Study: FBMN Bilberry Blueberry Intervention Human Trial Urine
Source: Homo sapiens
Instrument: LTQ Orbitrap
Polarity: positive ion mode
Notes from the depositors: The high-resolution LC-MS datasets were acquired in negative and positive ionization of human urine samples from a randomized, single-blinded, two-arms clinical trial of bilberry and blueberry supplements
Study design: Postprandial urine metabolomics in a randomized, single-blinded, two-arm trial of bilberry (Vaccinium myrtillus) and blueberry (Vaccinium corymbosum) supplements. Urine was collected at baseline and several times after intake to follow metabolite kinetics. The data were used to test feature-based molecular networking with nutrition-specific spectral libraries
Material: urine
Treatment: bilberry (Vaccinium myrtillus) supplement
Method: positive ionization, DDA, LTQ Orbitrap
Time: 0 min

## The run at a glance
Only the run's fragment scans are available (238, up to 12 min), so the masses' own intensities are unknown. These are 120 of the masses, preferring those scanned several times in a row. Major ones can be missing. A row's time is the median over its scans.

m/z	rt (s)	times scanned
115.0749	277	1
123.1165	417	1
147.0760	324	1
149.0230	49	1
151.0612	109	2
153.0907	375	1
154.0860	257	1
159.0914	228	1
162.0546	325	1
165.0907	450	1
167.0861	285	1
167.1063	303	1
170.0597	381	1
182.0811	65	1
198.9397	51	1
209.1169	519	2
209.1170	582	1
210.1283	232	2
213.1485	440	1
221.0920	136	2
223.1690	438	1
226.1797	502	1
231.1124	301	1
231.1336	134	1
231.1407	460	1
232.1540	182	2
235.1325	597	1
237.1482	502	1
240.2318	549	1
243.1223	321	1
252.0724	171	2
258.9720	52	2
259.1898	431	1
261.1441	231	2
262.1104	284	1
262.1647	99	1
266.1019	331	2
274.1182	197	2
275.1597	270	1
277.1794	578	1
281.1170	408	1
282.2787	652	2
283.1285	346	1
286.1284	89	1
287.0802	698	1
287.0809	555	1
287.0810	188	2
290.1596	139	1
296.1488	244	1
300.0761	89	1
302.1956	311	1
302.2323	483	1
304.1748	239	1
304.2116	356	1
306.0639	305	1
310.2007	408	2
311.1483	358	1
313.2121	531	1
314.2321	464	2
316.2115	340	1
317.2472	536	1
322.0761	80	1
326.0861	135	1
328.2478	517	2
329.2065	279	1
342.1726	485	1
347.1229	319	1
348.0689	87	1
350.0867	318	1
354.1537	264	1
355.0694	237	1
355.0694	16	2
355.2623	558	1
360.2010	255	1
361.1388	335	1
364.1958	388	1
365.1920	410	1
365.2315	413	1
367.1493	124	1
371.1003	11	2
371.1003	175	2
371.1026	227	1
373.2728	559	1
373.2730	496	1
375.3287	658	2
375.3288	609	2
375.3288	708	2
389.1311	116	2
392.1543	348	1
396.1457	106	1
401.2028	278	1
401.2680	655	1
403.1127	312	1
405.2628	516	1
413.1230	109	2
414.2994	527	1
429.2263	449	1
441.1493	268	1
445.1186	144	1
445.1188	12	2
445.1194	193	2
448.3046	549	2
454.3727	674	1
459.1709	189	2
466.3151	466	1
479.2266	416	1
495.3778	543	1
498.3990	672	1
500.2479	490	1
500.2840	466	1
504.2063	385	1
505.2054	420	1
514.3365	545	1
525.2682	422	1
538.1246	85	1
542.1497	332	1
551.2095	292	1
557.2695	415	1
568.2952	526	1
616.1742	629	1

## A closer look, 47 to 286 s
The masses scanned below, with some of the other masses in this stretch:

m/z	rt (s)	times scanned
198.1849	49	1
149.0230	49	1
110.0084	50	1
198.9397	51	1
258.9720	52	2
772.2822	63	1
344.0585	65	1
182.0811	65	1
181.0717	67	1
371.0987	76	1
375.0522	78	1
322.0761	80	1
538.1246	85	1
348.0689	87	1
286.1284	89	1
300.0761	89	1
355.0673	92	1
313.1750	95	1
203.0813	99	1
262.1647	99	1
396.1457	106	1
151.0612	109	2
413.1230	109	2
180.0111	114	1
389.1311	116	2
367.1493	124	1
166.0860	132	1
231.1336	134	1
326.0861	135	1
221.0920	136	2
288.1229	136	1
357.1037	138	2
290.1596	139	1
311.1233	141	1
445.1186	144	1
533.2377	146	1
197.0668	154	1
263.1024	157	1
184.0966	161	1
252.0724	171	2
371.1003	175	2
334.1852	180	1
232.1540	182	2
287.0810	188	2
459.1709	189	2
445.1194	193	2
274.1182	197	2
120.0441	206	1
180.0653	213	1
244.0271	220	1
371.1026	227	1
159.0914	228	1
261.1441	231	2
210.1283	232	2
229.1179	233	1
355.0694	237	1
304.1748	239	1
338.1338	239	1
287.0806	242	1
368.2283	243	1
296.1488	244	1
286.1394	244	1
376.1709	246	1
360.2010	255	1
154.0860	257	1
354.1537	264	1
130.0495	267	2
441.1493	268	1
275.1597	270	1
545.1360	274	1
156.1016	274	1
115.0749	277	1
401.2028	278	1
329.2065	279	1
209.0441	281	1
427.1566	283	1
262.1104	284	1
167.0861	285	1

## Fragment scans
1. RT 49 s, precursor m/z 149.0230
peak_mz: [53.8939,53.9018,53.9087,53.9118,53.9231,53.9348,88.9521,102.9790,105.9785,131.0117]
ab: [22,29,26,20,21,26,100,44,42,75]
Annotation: Ion formula probably C8H5O3+. Some main peaks are unassigned, so the spectrum may be mixed.

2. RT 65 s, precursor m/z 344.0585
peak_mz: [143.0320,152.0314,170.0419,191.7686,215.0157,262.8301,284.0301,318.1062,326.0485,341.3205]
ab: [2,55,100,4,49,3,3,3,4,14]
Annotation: Ion C11H15NNaO10+, likely [M+Na]+ of C11H15NO10; structure open. (p = 0.95). Class: Carboxylic acids and derivatives.
Peaks: 215.0157 C6H8NaO7+ (C5H7NO3 lost); 170.0419 C5H9NNaO4+ (C6H6O6 lost); 152.0314 C5H7NNaO3+ (C6H8O7 lost)
Possible structures for C11H15NO10 [M+Na]+ (probability): O=C(O)CCC(NC(=O)CC(O)(CC(=O)O)C(=O)O)C(=O)O, p=16%; O=C(O)CCC(NC(=O)C(O)(CC(=O)O)CC(=O)O)C(=O)O, p=5%; NC(CCC(=O)OC(CC(=O)O)(CC(=O)O)C(=O)O)C(=O)O, p=5%; NC(CCC(=O)O)C(=O)OC(CC(=O)O)(CC(=O)O)C(=O)O, p=4%; none of these, p=70%

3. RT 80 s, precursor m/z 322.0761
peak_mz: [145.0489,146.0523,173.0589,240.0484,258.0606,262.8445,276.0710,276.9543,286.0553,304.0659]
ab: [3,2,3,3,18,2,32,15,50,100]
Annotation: Ion C11H16NO10+, likely [M+H]+ of C11H15NO10; structure open. (p = 0.96). Class: Carboxylic acids and derivatives.
Peaks: 304.0659 C11H14NO9+ (H2O lost); 286.0553 C11H12NO8+ (2 H2O lost); 276.0710 C10H14NO8+ (CH2O2 lost); 258.0606 C10H12NO7+ (CH2O2 + H2O lost)

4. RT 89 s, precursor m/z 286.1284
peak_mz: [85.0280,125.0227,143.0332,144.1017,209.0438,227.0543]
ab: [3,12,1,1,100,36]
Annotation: Formula only (level 4): ion C13H20NO6+; adduct uncertain.
Peaks: 227.0543 C10H11O6+ (C3H9N lost); 209.0438 C10H9O5+; 125.0227 C6H5O3+ (C7H15NO3 lost)

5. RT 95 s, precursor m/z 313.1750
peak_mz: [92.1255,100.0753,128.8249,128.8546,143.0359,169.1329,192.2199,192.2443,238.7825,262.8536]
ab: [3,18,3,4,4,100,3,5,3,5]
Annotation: Tentative formulas, best first: C15H25N2O5+, score 0.33. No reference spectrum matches.

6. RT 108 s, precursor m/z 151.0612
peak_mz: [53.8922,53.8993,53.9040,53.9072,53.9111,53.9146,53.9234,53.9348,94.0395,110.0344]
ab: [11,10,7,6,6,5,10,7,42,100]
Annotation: Ion formula C6H7N4O+; adduct and structure open. (p = 0.99).
Peaks: 110.0344 C4H4N3O+ (C2H3N lost); 94.0395 C4H4N3+ (C2H3NO lost)

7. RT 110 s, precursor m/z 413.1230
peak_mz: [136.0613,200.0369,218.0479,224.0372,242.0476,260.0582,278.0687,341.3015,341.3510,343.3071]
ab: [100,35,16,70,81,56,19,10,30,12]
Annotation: Ion C15H21N6O6S+, likely [M+H]+ of C15H20N6O6S; structure open. (p = 0.95).
Peaks: 278.0687 C10H16NO6S+ (C5H5N5 lost); 260.0582 C10H14NO5S+ (C5H7N5O lost); 242.0476 C10H12NO4S+ (C5H9N5O2 lost); 224.0372 C10H10NO3S+ (C5H11N5O3 lost); 218.0479 C8H12NO4S+ (C7H9N5O2 lost); 200.0369 C8H10NO3S+; 136.0613 C5H6N5+
Possible structures for C15H20N6O6S [M+H]+ (probability): CC(=O)NC(CSCC1OC(n2cnc3c(N)ncnc32)C(O)C1O)C(=O)O (in silico), p=19%; none of these, p=81%

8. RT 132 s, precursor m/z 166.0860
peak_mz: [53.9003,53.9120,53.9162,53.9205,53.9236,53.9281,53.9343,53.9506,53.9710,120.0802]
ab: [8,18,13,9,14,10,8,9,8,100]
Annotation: Ion C9H12NO2+, likely [M+H]+ of C9H11NO2; structure open. (p = 0.96).
Peaks: 120.0802 C8H10N+ (CH2O2 lost)

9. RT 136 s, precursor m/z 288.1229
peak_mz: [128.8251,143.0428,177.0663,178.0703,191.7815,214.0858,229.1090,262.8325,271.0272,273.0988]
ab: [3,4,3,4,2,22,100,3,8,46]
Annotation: Ion formula C16H18NO4+; adduct and structure open. (p = 1.00).
Peaks: 273.0988 C15H15NO4+•; 229.1090 C14H15NO2+•; 214.0858 C13H12NO2+ (C3H6O2 lost)

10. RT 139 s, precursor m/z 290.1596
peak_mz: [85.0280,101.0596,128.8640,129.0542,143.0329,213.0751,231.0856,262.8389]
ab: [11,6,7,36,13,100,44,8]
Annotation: Ion formula C13H24NO6+; adduct and structure open. (p = 1.00). Class: Fatty Acyls.
Peaks: 231.0856 C10H15O6+ (C3H9N lost); 213.0751 C10H13O5+; 143.0329 C6H7O4+ (C7H17NO2 lost); 129.0542 C6H9O3+ (C7H15NO3 lost); 101.0596 C5H9O2+ (C8H15NO4 lost); 85.0280 C4H5O2+

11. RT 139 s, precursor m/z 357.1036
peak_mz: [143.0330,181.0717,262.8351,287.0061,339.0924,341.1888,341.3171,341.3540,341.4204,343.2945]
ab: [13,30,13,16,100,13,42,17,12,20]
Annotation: Ion formula probably C23H18O2P+. Some main peaks are unassigned, so the spectrum may be mixed.

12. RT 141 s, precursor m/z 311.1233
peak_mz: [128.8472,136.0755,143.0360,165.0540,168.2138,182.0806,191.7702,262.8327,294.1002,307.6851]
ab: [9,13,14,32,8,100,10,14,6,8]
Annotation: [M+H]+ of C14H18N2O6; a weak lead is Glutamyltyrosine, NC(CCC(=O)NC(Cc1ccc(O)cc1)C(=O)O)C(=O)O or something close to it. (p = 0.53). Class: Carboxylic acids and derivatives. This scan alone may not settle the call.
Peaks: 182.0806 C9H12NO3+ (C5H7NO3 lost); 165.0540 C9H9O3+ (C5H10N2O3 lost); 143.0360 C9H5NO+•; 136.0755 C8H10NO+ (C6H9NO5 lost)
Possible structures for C14H18N2O6 [M+H]+ (probability): Glutamyltyrosine, NC(CCC(=O)NC(Cc1ccc(O)cc1)C(=O)O)C(=O)O, p=39%; alpha-Glutamyl-Tyrosine, NC(CCC(=O)O)C(=O)NC(Cc1ccc(O)cc1)C(=O)O, p=13%; none of these, p=48%

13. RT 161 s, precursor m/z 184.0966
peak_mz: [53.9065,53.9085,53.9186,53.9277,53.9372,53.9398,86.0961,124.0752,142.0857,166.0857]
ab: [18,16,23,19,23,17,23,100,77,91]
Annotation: Ion formula C9H14NO3+; adduct and structure open. Another ion of the same compound would help confirm this. (p = 0.98).
Peaks: 166.0857 C9H12NO2+ (H2O lost); 142.0857 C7H12NO2+ (C2H2O lost); 124.0752 C7H10NO+ (C2H4O2 lost); 86.0961 C5H12N+ (C4H2O3 lost)

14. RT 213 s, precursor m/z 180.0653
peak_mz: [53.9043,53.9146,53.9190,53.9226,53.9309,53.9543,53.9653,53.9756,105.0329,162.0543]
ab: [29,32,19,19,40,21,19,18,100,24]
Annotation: [M+H]+ of C9H9NO3; a weak lead is Hippuric acid, O=C(O)CNC(=O)c1ccccc1 or something close to it. Some main peaks are unassigned, so the spectrum may be mixed.

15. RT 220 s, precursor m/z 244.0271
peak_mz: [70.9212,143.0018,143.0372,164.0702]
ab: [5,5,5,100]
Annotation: Ion C9H10NO5S+, likely [M+H]+ of C9H9NO5S; structure open. (p = 0.80).
Peaks: 164.0702 C9H10NO2+ (SO3 lost)

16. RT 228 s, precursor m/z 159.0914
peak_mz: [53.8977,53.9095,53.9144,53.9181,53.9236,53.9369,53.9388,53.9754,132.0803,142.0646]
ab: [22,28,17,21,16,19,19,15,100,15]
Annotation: Ion formula C10H11N2+; adduct and structure open. Some main peaks are unassigned, so the spectrum may be mixed.

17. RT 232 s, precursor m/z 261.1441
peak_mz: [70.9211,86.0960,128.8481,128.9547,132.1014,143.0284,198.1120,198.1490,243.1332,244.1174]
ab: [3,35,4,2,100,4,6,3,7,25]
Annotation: Ion C11H21N2O5+, likely [M+H]+ of C11H20N2O5; structure open. This scan alone may not settle the call. (p = 0.76).
Peaks: 244.1174 C11H18NO5+ (NH3 lost); 243.1332 C11H19N2O4+ (H2O lost); 198.1120 C10H16NO3+ (CH5NO2 lost); 132.1014 C6H14NO2+ (C5H7NO3 lost); 86.0960 C5H12N+ (C6H9NO5 lost)
Possible structures for C11H20N2O5 [M+H]+ (probability): gamma-Glutamylleucine, CC(C)CC(NC(=O)CCC(N)C(=O)O)C(=O)O, p=16%; gamma-Glu-Ile, CCC(C)C(NC(=O)CCC(N)C(=O)O)C(=O)O, p=10%; 2-[[(4S)-4-amino-4-carboxybutanoyl]amino]hexanoic acid, CCCCC(NC(=O)CCC(N)C(=O)O)C(=O)O, p=5%; glutamylisoleucine, CCC(C)C(NC(=O)C(N)CCC(=O)O)C(=O)O, p=3%; none of these, p=66%

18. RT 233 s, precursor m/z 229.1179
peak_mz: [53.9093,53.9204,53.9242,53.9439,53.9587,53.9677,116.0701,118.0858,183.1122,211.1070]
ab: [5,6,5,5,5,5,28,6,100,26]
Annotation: Ion C10H17N2O4+, likely [M+H]+ of C10H16N2O4; structure open. (p = 0.93). Class: Carboxylic acids and derivatives.
Peaks: 211.1070 C10H15N2O3+ (H2O lost); 183.1122 C9H15N2O2+ (CH2O2 lost); 118.0858 C5H12NO2+ (C5H5NO2 lost); 116.0701 C5H10NO2+ (C5H7NO2 lost)

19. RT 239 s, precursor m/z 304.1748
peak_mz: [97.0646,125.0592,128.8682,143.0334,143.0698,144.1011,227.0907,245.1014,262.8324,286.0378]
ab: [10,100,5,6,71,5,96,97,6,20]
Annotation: Ion formula C14H26NO6+; adduct and structure open. (p = 1.00).
Peaks: 245.1014 C11H17O6+ (C3H9N lost); 227.0907 C11H15O5+; 144.1011 C7H14NO2+ (C7H12O4 lost); 143.0698 C7H11O3+ (C7H15NO3 lost); 143.0334 C6H7O4+ (C8H19NO2 lost); 125.0592 C7H9O2+ (C7H17NO4 lost); 97.0646 C6H9O+

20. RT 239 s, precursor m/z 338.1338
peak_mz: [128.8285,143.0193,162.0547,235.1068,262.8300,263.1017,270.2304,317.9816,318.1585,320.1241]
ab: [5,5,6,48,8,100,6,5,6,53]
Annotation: Ion C15H20N3O6+, likely [M+H]+ of C15H19N3O6; structure open. (p = 0.96).
Peaks: 320.1241 C15H18N3O5+ (H2O lost); 263.1017 C13H15N2O4+ (C2H5NO2 lost); 235.1068 C12H15N2O3+ (C3H5NO3 lost); 162.0547 C9H8NO2+ (C6H12N2O4 lost)

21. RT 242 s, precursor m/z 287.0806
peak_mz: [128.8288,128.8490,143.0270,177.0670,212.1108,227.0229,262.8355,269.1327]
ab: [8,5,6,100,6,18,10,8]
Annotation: [M+H]+ of C9H20O6P2; best candidate, uncertain: CCC1(COP(C)(=O)OC)COP(C)(=O)OC1. (p = 0.58).
Peaks: 227.0229 C6H13O5P2+ (C3H8O lost); 177.0670 C7H14O3P+ (C2H7O3P lost)
Possible structures for C9H20O6P2 [M+H]+ (probability): CCC1(COP(C)(=O)OC)COP(C)(=O)OC1, p=58%; none of these, p=42%

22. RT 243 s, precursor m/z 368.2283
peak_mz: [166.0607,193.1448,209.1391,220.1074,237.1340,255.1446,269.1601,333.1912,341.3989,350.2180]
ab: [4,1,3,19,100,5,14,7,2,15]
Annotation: [M+H]+ of C17H29N5O4; a weak lead is CC(C)CC(NC(=O)C(Cc1cnc[nH]1)NC(=O)C(N)C(C)C)C(=O)O or something close to it. (p = 0.51).
Peaks: 350.2180 C17H28N5O3+ (H2O lost); 333.1912 C17H25N4O3+ (H2O + NH3 lost); 269.1601 C12H21N4O3+ (C5H9NO lost); 255.1446 C11H19N4O3+ (C6H11NO lost); 237.1340 C11H17N4O2+ (C6H13NO2 lost); 220.1074 C11H14N3O2+ (C6H16N2O2 lost)

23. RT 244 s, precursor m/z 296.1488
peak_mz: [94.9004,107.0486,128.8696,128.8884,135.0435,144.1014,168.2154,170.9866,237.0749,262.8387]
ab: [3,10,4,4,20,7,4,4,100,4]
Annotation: Ion formula C15H22NO5+; adduct and structure open. (p = 1.00).
Peaks: 237.0749 C12H13O5+ (C3H9N lost); 144.1014 C7H14NO2+ (C8H8O3 lost); 135.0435 C8H7O2+ (C7H15NO3 lost); 107.0486 C7H7O+ (C8H15NO4 lost)

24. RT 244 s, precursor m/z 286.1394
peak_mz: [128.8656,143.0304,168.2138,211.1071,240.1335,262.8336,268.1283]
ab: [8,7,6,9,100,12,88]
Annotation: Ion C12H20N3O5+, likely [M+H]+ of C12H19N3O5; structure open. (p = 0.87).
Peaks: 268.1283 C12H18N3O4+ (H2O lost); 240.1335 C11H18N3O3+ (CH2O2 lost); 211.1071 C10H15N2O3+ (C2H5NO2 lost)

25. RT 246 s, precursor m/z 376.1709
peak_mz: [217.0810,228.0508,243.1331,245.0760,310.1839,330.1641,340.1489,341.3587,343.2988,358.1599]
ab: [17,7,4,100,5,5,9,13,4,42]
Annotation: Ion C15H26N3O8+, likely [M+H]+ of C15H25N3O8; structure open. (p = 0.85).
Peaks: 358.1599 C15H24N3O7+ (H2O lost); 340.1489 C15H22N3O6+ (2 H2O lost); 330.1641 C14H24N3O6+ (CH2O2 lost); 245.0760 C9H13N2O6+ (C6H13NO2 lost); 217.0810 C8H13N2O5+ (C7H13NO3 lost)
Possible structures for C15H25N3O8 [M+H]+ (probability): CC(C)CC(NC(=O)C(CC(C(=O)O)C(=O)O)NC(=O)C(C)N)C(=O)O (in silico), p=8%; Glu-Asp-Ile, CCC(C)C(NC(=O)C(CC(=O)O)NC(=O)C(N)CCC(=O)O)C(=O)O, p=6%; CC(C)CC(NC(=O)C(C)NC(=O)C(N)CC(C(=O)O)C(=O)O)C(=O)O (in silico), p=3%; none of these, p=83%

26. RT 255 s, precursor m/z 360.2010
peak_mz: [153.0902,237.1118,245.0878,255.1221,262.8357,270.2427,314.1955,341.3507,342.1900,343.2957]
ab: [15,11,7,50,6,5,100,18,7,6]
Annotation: Ion formula probably C17H30NO7+. This scan alone may not settle the call. (p = 0.89).
Peaks: 342.1900 C17H28NO6+ (H2O lost); 314.1955 C16H28NO5+ (CH2O2 lost); 255.1221 C13H19O5+ (C4H11NO2 lost); 153.0902 C9H13O2+

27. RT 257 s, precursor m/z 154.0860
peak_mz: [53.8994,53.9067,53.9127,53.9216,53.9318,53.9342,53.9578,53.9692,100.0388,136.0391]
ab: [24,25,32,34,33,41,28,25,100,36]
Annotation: Ion formula C8H12NO2+; adduct and structure open. Some main peaks are unassigned, so the spectrum may be mixed.

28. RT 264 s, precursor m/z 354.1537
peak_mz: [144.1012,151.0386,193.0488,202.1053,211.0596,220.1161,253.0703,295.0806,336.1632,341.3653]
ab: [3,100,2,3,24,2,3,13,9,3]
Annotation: Ion formula C17H24NO7+; adduct and structure open. (p = 1.00).
Peaks: 295.0806 C14H15O7+ (C3H9N lost); 211.0596 C10H11O5+ (C7H13NO2 lost); 151.0386 C8H7O3+

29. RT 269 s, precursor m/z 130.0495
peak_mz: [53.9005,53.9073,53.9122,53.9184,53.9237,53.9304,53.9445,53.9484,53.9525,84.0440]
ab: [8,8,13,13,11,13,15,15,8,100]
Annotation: Ion C5H8NO3+, likely [M+H]+ of C5H7NO3; structure open. (p = 0.74). Class: Carboxylic acids and derivatives.
Peaks: 84.0440 C4H6NO+ (CH2O2 lost)
Possible structures for C5H7NO3 [M+H]+ (probability): Pyroglutamic acid, O=C1CCC(C(=O)O)N1, p=13%; 4-hydroxy-2,3-dihydro-1H-pyrrole-2-carboxylic acid, O=C(O)C1CC(O)=CN1, p=11%; 3,4-dihydro-2H-1,4-oxazine-3-carboxylic acid, O=C(O)C1COC=CN1, p=10%; none of these, p=66%

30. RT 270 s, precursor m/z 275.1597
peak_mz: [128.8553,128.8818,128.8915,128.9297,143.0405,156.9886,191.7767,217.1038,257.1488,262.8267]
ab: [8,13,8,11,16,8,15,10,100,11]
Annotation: Ion formula probably C12H23N2O5+. (p = 0.69).
Peaks: 257.1488 C12H21N2O4+ (H2O lost)

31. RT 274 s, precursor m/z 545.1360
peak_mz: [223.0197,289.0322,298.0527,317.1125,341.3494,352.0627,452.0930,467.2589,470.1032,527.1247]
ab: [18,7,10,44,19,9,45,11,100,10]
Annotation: Ion C21H29N4O9S2+, likely [M+H]+ of C21H28N4O9S2; structure open. (p = 0.85).
Peaks: 527.1247 C21H27N4O8S2+ (H2O lost); 470.1032 C19H24N3O7S2+ (C2H5NO2 lost); 452.0930 C19H22N3O6S2+ (C2H7NO3 lost)
Possible structures for C21H28N4O9S2 [M+H]+ (probability): NC(CSSCC(NC(=O)CCC(NC(=O)Cc1ccccc1)C(=O)O)C(=O)NCC(=O)O)C(=O)O (in silico), p=17%; none of these, p=83%

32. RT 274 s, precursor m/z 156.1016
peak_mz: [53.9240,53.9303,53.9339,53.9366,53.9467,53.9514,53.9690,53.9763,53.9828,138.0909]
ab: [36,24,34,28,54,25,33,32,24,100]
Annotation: Ion formula C8H14NO2+; adduct and structure open. Some main peaks are unassigned, so the spectrum may be mixed.

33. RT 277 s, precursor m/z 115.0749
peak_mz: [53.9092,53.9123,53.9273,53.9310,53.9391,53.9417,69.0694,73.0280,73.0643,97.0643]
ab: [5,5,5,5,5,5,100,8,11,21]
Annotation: Ion formula C6H11O2+; adduct and structure open. This scan alone may not settle the call. (p = 0.98).
Peaks: 97.0643 C6H9O+ (H2O lost); 73.0643 C4H9O+ (C2H2O lost); 73.0280 C3H5O2+ (C3H6 lost); 69.0694 C5H9+ (CH2O2 lost)
Possible structures for C6H10O2 [M+H]+ (probability): Hexane-2,5-dione, CC(=O)CCC(C)=O, p=21%; Caprolactone, O=C1CCCCCO1, p=17%; Gamma-Caprolactone, CCC1CCC(=O)O1, p=5%; none of these, p=57%

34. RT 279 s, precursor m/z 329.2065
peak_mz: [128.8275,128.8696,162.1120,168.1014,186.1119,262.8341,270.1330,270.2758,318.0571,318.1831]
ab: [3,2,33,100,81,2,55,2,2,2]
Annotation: Ion formula probably C16H29N2O5+. (p = 0.79).
Peaks: 270.1330 C13H20NO5+ (C3H9N lost); 186.1119 C9H16NO3+ (C7H13NO2 lost); 168.1014 C9H14NO2+ (C7H15NO3 lost); 162.1120 C7H16NO3+ (C9H13NO2 lost)
Possible structures for C16H28N2O5 [M+H]+ (probability): C[N+](C)(C)CC(CC(=O)[O-])OC(=O)CCC(=O)N1CCCCC1 (in silico), p=14%; none of these, p=86%

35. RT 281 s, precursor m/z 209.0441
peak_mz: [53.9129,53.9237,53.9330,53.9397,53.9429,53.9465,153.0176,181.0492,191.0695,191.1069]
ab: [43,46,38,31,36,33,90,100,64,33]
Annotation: Ion formula C10H9O5+; adduct and structure open. Some main peaks are unassigned, so the spectrum may be mixed.

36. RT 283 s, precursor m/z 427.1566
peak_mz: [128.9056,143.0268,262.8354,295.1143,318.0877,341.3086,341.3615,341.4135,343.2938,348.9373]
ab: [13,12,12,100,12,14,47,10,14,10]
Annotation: Ion formula probably C18H28NaO10+. This scan alone may not settle the call. Some main peaks are unassigned, so the spectrum may be mixed.

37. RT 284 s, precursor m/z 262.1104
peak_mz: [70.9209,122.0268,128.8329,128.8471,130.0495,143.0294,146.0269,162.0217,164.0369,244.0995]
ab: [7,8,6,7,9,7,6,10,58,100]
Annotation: Ion formula probably C11H20NO4S+. (p = 0.68).
Peaks: 244.0995 C11H18NO3S+ (H2O lost); 164.0369 C5H10NO3S+ (C6H10O lost); 162.0217 C5H8NO3S+ (C6H12O lost); 146.0269 C5H8NO2S+ (C6H12O2 lost); 130.0495 C5H8NO3+ (C6H12OS lost); 122.0268 C3H8NO2S+ (C8H12O2 lost)
Possible structures for C11H19NO4S [M+H]+ (probability): 2-acetamido-3-(2-hydroxycyclohexyl)sulfanylpropanoic acid, CC(=O)NC(CSC1CCCCC1O)C(=O)O, p=20%; none of these, p=80%

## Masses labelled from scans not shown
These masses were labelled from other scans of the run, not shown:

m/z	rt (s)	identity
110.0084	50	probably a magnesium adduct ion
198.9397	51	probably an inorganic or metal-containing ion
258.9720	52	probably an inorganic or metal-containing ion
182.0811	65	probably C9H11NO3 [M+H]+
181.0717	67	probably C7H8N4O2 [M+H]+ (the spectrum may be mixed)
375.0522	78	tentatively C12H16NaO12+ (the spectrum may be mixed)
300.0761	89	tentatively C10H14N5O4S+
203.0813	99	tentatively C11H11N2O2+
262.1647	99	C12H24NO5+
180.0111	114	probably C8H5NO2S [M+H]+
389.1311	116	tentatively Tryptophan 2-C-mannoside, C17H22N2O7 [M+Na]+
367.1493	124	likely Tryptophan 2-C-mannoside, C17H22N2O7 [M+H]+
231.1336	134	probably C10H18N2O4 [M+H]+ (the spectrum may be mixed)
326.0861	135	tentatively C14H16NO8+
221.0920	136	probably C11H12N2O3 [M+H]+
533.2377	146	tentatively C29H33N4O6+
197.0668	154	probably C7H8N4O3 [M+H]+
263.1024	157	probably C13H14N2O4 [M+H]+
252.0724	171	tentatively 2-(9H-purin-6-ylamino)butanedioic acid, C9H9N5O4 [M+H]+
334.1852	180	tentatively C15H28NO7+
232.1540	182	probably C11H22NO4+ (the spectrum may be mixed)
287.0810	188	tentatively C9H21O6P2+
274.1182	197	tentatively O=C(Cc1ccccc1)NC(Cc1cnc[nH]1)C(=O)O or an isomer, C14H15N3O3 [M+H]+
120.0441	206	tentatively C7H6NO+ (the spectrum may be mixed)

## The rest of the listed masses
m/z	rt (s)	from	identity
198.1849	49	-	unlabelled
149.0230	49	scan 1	tentatively C8H5O3+ (the spectrum may be mixed)
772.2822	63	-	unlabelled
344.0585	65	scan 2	probably C11H15NO10 [M+Na]+
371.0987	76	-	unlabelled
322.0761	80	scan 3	probably C11H15NO10 [M+H]+
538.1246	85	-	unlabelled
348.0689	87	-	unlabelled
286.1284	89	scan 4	C13H20NO6+
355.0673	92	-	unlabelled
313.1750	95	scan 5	unlabelled
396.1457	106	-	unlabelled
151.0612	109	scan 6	C6H7N4O+
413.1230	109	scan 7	probably C15H20N6O6S [M+H]+
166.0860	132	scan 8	probably C9H11NO2 [M+H]+
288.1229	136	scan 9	C16H18NO4+
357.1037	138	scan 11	tentatively C23H18O2P+ (the spectrum may be mixed)
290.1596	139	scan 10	C13H24NO6+
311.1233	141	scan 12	tentatively Glutamyltyrosine or an isomer, C14H18N2O6 [M+H]+
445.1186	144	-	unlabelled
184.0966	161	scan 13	probably C9H14NO3+
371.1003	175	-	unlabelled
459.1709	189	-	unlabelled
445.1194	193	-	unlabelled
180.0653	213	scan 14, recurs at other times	tentatively Hippuric acid or an isomer, C9H9NO3 [M+H]+ (the spectrum may be mixed) (perhaps background, or a peak's tail)
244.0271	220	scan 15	probably C9H9NO5S [M+H]+
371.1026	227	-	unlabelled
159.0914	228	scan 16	probably C10H11N2+ (the spectrum may be mixed)
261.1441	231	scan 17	probably C11H20N2O5 [M+H]+
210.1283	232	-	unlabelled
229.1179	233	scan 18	probably C10H16N2O4 [M+H]+
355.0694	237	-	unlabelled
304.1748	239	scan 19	C14H26NO6+
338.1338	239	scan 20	probably C15H19N3O6 [M+H]+
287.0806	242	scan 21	tentatively CCC1(COP(C)(=O)OC)COP(C)(=O)OC1, C9H20O6P2 [M+H]+, usually a lab contaminant
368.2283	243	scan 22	tentatively CC(C)CC(NC(=O)C(Cc1cnc[nH]1)NC(=O)C(N)C(C)C)C(=O)O or an isomer, C17H29N5O4 [M+H]+
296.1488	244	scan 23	C15H22NO5+
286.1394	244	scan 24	probably C12H19N3O5 [M+H]+
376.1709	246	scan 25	probably C15H25N3O8 [M+H]+
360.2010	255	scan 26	tentatively C17H30NO7+
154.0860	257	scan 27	probably C8H12NO2+ (the spectrum may be mixed)
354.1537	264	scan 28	C17H24NO7+
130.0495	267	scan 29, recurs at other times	probably C5H7NO3 [M+H]+ (perhaps background, or a peak's tail)
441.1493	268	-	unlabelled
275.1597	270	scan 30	tentatively C12H23N2O5+
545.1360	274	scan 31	probably C21H28N4O9S2 [M+H]+
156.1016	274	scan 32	probably C8H14NO2+ (the spectrum may be mixed)
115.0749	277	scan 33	probably C6H11O2+
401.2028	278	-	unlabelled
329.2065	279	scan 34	tentatively C16H29N2O5+
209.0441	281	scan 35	probably C10H9O5+ (the spectrum may be mixed)
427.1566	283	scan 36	tentatively C18H28NaO10+ (the spectrum may be mixed)
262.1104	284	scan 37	tentatively C11H20NO4S+
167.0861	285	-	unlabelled